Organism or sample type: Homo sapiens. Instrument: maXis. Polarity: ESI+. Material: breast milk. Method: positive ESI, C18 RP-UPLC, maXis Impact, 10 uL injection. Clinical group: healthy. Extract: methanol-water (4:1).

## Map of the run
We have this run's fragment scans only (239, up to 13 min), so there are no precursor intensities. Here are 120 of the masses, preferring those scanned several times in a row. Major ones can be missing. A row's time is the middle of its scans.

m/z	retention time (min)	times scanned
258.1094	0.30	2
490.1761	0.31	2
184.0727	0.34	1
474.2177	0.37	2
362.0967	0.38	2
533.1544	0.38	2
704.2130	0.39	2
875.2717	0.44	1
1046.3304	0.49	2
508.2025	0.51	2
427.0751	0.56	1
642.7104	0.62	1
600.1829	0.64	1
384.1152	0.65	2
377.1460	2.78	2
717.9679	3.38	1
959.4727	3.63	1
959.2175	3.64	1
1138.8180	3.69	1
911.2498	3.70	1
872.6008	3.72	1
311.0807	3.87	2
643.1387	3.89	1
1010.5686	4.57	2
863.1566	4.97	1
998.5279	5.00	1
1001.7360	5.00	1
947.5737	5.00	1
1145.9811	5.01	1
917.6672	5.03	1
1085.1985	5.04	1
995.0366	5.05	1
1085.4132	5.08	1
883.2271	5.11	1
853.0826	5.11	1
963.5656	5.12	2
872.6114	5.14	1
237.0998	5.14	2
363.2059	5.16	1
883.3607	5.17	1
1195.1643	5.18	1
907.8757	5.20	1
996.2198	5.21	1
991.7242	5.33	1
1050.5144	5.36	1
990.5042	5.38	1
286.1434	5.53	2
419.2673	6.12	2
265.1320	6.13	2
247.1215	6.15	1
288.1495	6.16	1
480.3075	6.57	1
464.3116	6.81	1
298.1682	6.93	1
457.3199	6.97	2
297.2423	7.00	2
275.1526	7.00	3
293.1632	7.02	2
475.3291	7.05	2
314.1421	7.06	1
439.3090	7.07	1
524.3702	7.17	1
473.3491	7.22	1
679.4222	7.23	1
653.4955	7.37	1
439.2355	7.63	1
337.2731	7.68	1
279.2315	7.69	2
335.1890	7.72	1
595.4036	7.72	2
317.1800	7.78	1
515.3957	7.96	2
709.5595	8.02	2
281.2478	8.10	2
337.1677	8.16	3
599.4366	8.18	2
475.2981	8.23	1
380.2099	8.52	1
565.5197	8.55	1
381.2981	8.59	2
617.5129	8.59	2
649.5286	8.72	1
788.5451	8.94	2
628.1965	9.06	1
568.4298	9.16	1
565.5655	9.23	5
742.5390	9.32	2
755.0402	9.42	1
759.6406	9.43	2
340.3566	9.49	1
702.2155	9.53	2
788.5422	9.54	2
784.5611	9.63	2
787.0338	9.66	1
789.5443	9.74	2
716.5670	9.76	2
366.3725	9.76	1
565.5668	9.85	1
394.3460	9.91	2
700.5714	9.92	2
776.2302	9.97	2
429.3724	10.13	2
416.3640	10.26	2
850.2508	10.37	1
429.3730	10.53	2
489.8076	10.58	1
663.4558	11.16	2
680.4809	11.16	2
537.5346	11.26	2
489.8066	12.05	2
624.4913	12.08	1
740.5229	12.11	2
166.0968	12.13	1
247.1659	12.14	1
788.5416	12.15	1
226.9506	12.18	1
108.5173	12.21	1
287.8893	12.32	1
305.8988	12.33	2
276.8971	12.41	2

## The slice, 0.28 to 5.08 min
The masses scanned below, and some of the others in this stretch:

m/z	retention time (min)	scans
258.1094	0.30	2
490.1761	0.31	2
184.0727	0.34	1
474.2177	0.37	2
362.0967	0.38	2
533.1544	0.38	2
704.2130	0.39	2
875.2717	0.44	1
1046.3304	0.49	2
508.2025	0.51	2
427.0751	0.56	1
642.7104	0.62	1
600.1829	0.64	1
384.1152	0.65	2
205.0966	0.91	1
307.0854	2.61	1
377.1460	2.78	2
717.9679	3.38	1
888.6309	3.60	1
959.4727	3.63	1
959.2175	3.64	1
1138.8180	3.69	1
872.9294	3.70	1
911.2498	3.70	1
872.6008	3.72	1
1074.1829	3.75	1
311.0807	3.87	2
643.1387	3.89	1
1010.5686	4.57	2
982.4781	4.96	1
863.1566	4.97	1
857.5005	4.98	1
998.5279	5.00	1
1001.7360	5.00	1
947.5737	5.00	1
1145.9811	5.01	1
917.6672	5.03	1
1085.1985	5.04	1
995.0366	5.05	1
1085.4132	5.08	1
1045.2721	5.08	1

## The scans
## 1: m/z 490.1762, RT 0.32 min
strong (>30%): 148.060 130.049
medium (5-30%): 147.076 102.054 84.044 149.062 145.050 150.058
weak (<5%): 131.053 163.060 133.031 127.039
Likely magnesium adduct ion: MgC17H30N4O11+.

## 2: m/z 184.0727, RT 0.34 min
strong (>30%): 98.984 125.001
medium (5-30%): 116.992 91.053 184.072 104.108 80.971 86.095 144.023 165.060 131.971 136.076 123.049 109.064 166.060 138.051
Ion formula C5H15NO4P+; adduct and structure open. This scan alone may not settle the call.
Peak assignments: 184.072: precursor; 125.001: C2H6O4P+ loss of C3H9N; 104.108: C5H14NO+ loss of HPO3; 98.984: H4O4P+ loss of C5H11N

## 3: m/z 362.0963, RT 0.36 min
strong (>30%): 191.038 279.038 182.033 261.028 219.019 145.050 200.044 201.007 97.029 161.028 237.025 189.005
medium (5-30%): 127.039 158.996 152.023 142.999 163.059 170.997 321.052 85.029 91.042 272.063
Precursor loses C6H10O5 to 200.044, C6H12O6 to 182.033. Fragments with one fitting formula: 97.029 C5H5O2+, 85.029 C4H5O2+.

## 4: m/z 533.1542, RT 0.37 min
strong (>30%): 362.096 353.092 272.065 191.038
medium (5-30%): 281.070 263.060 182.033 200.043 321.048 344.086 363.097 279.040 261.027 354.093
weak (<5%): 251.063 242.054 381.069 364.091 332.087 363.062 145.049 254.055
Precursor loses C6H12O6 to 353.092. Ranked ion formulas (unconfirmed): C20H29N4O11S+, score 0.12.

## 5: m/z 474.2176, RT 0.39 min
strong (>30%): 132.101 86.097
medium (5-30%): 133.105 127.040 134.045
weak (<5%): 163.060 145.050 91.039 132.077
Tentative composition C18H36NO13+. Another ion of the same compound would help confirm this.
Peak assignments: 163.060: C6H11O5+; 145.050: C6H9O4+; 134.045: C4H8NO4+; 132.101: C6H14NO2+; 86.097: C5H12N+

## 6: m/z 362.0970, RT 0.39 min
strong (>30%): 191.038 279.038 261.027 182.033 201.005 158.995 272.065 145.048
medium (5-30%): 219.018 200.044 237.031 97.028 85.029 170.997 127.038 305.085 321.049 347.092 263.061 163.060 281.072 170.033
Precursor loses C6H10O5 to 200.044, C6H12O6 to 182.033. Fragments with one fitting formula: 85.029 C4H5O2+.

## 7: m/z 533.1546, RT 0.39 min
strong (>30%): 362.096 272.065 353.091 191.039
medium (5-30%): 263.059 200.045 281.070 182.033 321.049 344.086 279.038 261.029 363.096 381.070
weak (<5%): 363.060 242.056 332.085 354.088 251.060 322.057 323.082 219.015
Precursor loses C6H12O6 to 353.091. Ranked ion formulas (unconfirmed): C20H29N4O11S+, score 0.14.

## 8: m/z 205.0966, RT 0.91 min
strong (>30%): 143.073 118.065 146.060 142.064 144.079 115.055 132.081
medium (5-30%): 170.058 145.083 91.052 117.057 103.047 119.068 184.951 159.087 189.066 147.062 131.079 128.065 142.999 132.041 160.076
Likely Tryptophan, NC(Cc1c[nH]c2ccccc12)C(=O)O (C11H12N2O2, [M+H]+). Likely class: Indoles and derivatives.
Candidates for C11H12N2O2 [M+H]+, with the chance of each: Tryptophan, NC(Cc1c[nH]c2ccccc12)C(=O)O, p=0.70; not listed, p=0.30
Peak assignments: 189.066: C10H9N2O2+ loss of CH4; 160.076: C10H10NO+ loss of CH3NO; 146.060: C9H8NO+ loss of C2H5NO; 143.073: C10H9N+•; 142.064: C10H8N+ loss of CH5NO2; 132.081: C9H10N+ from *Cc1c[nH]c2ccccc12; 118.065: C8H8N+ from *c1c[nH]c2ccccc12; 117.057: C8H7N+•; 115.055: C9H7+ loss of C2H6N2O2

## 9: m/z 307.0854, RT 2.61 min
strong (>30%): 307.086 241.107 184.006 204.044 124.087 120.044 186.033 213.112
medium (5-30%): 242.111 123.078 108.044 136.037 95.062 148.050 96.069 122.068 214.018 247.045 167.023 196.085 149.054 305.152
[M+H]+ of C13H14N4O3S; best candidate, uncertain: Cc1cc(C)nc(NS(=O)(=O)c2ccc(NC=O)cc2)n1. Likely class: Benzene and substituted derivatives.
Candidates for C13H14N4O3S [M+H]+, with the chance of each: Cc1cc(C)nc(NS(=O)(=O)c2ccc(NC=O)cc2)n1, p=0.70; not listed, p=0.30
Peak assignments: 307.086: precursor; 241.107: C13H13N4O+ loss of H2O2S; 204.044: C6H10N3O3S+; 186.033: C6H8N3O2S+; 184.006: C7H6NO3S+; 148.050: C7H6N3O+; 124.087: C6H10N3+; 120.044: C7H6NO+; 108.044: C6H6NO+

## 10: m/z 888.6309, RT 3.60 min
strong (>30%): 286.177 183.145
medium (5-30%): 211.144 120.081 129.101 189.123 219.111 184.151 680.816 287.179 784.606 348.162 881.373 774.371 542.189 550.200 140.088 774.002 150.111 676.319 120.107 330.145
Fragments with one fitting formula: 120.081 C8H10N+.

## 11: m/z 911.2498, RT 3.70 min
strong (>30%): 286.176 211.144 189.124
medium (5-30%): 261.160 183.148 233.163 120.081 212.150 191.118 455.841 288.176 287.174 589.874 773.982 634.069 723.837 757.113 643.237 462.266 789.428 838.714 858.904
Fragments with one fitting formula: 120.081 C8H10N+.

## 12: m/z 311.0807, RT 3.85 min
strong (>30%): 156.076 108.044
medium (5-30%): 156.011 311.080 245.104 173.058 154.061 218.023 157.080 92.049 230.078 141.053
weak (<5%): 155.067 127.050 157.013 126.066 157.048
Likely Sulfadimethoxine, COc1cc(NS(=O)(=O)c2ccc(N)cc2)nc(OC)n1 (C12H14N4O4S, [M+H]+). Likely class: Benzene and substituted derivatives.
Candidates for C12H14N4O4S [M+H]+, with the chance of each: Sulfadimethoxine, COc1cc(NS(=O)(=O)c2ccc(N)cc2)nc(OC)n1, p=0.79; sulphamoprine, COc1cc(OC)nc(NS(=O)(=O)c2ccc(N)cc2)n1, p=0.09; Sulfadoxine, COc1ncnc(NS(=O)(=O)c2ccc(N)cc2)c1OC, p=0.05; not listed, p=0.07
Peak assignments: 311.080: precursor; 245.104: C12H13N4O2+ loss of H2O2S; 218.023: C6H8N3O4S+ from *S(=O)(=O)Nc1cc(OC)nc(OC)n1; 173.058: C9H7N3O+•; 156.076: C6H10N3O2+ from *Nc1cc(OC)nc(OC)n1; 156.011: C6H6NO2S+ from *S(=O)(=O)c1ccc(N)cc1; 154.061: C6H8N3O2+ from *Nc1cc(OC)nc(OC)n1; 108.044: C6H6NO+; 92.049: C6H6N+ from *c1ccc(N)cc1

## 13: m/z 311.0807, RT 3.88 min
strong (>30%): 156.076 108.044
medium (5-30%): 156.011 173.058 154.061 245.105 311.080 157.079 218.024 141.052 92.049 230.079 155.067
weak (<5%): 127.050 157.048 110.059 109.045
Likely Sulfadimethoxine, COc1cc(NS(=O)(=O)c2ccc(N)cc2)nc(OC)n1 (C12H14N4O4S, [M+H]+). Likely class: Benzene and substituted derivatives.
Candidates for C12H14N4O4S [M+H]+, with the chance of each: Sulfadimethoxine, COc1cc(NS(=O)(=O)c2ccc(N)cc2)nc(OC)n1, p=0.78; sulphamoprine, COc1cc(OC)nc(NS(=O)(=O)c2ccc(N)cc2)n1, p=0.09; Sulfadoxine, COc1ncnc(NS(=O)(=O)c2ccc(N)cc2)c1OC, p=0.05; not listed, p=0.08
Peak assignments: 311.080: precursor; 173.058: C9H7N3O+•; 156.076: C6H10N3O2+ from *Nc1cc(OC)nc(OC)n1; 156.011: C6H6NO2S+ from *S(=O)(=O)c1ccc(N)cc1; 154.061: C6H8N3O2+ from *Nc1cc(OC)nc(OC)n1; 127.050: C5H7N2O2+; 108.044: C6H6NO+; 92.049: C6H6N+ from *c1ccc(N)cc1

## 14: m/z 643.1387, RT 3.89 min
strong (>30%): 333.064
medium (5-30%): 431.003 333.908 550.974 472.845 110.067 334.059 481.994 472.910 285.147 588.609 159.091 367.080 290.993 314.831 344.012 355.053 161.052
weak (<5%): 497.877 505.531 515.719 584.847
Ion formula C24H28N8NaO8S2+; adduct and structure open. This scan alone may not settle the call.
Peak assignments: 481.994: C16H9N7NaO6S2+

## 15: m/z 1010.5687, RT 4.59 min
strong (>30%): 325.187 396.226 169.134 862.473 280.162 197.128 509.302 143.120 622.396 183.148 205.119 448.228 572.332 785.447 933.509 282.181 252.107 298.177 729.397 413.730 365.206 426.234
Fragments with one fitting formula: 169.134 C9H17N2O+.

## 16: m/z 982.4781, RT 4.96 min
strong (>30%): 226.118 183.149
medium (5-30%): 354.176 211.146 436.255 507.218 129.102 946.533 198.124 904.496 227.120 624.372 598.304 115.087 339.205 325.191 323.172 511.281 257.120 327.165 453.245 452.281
Fragments with one fitting formula: 115.087 C5H11N2O+.

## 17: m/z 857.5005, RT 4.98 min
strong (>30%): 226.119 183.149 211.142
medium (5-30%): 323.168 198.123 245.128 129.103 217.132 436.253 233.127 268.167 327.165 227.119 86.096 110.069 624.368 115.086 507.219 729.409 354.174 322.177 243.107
Fragments with one fitting formula: 115.086 C5H11N2O+, 86.096 C5H12N+.

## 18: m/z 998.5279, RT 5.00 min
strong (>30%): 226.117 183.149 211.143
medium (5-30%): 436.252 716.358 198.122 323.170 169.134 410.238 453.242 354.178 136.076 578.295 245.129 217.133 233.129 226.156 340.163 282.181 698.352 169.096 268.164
Fragments with one fitting formula: 169.134 C9H17N2O+, 136.076 C8H10NO+.

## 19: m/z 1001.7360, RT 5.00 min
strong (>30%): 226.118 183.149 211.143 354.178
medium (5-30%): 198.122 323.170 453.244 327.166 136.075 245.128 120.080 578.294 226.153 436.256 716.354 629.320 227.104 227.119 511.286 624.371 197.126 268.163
Fragments with one fitting formula: 120.080 C8H10N+.

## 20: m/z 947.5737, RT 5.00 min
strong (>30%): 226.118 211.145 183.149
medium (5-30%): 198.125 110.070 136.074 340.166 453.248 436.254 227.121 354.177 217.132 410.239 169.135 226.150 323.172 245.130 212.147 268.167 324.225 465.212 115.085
Not annotated.

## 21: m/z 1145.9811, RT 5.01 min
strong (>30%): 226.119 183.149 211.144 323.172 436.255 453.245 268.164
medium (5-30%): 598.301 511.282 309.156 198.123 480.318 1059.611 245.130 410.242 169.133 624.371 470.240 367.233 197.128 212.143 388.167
Unknown.

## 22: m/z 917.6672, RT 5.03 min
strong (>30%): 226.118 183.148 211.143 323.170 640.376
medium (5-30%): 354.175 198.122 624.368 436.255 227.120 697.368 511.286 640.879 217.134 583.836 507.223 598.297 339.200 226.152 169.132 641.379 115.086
Unassigned.

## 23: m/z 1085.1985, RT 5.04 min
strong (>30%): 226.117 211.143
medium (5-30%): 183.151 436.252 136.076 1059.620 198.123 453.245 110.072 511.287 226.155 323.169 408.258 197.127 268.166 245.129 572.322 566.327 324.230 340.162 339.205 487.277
No annotation.

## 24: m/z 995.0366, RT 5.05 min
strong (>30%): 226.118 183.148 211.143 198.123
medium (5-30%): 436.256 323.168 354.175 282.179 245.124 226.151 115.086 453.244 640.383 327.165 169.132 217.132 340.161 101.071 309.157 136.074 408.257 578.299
Fragments with one fitting formula: 115.086 C5H11N2O+, 101.071 C4H9N2O+.

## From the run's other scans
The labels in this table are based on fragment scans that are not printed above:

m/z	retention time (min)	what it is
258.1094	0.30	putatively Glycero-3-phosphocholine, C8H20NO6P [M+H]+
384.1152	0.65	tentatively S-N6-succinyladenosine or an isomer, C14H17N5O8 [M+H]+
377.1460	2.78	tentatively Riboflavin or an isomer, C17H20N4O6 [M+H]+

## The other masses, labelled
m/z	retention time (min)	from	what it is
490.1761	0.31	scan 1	probably a magnesium adduct ion
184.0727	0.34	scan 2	probably C5H15NO4P+
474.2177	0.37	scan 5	tentatively C18H36NO13+
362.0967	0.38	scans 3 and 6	unassigned
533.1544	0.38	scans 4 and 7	unassigned
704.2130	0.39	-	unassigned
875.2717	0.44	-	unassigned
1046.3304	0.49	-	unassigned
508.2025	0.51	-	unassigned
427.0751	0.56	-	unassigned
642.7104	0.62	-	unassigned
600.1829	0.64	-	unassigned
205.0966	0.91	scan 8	likely Tryptophan, C11H12N2O2 [M+H]+
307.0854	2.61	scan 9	tentatively Cc1cc(C)nc(NS(=O)(=O)c2ccc(NC=O)cc2)n1, C13H14N4O3S [M+H]+
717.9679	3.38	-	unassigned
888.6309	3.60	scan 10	unassigned
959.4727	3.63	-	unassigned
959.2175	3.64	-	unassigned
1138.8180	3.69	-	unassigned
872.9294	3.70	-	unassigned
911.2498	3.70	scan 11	unassigned
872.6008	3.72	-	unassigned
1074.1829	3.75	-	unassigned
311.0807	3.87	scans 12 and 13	likely Sulfadimethoxine, C12H14N4O4S [M+H]+, often an added standard
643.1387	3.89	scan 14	probably C24H28N8NaO8S2+
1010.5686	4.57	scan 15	unassigned
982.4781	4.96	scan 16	unassigned
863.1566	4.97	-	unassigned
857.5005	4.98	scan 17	unassigned
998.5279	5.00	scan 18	unassigned
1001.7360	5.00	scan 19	unassigned
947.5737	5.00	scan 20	unassigned
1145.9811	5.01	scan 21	unassigned
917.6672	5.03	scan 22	unassigned
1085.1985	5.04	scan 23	unassigned
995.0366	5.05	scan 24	unassigned
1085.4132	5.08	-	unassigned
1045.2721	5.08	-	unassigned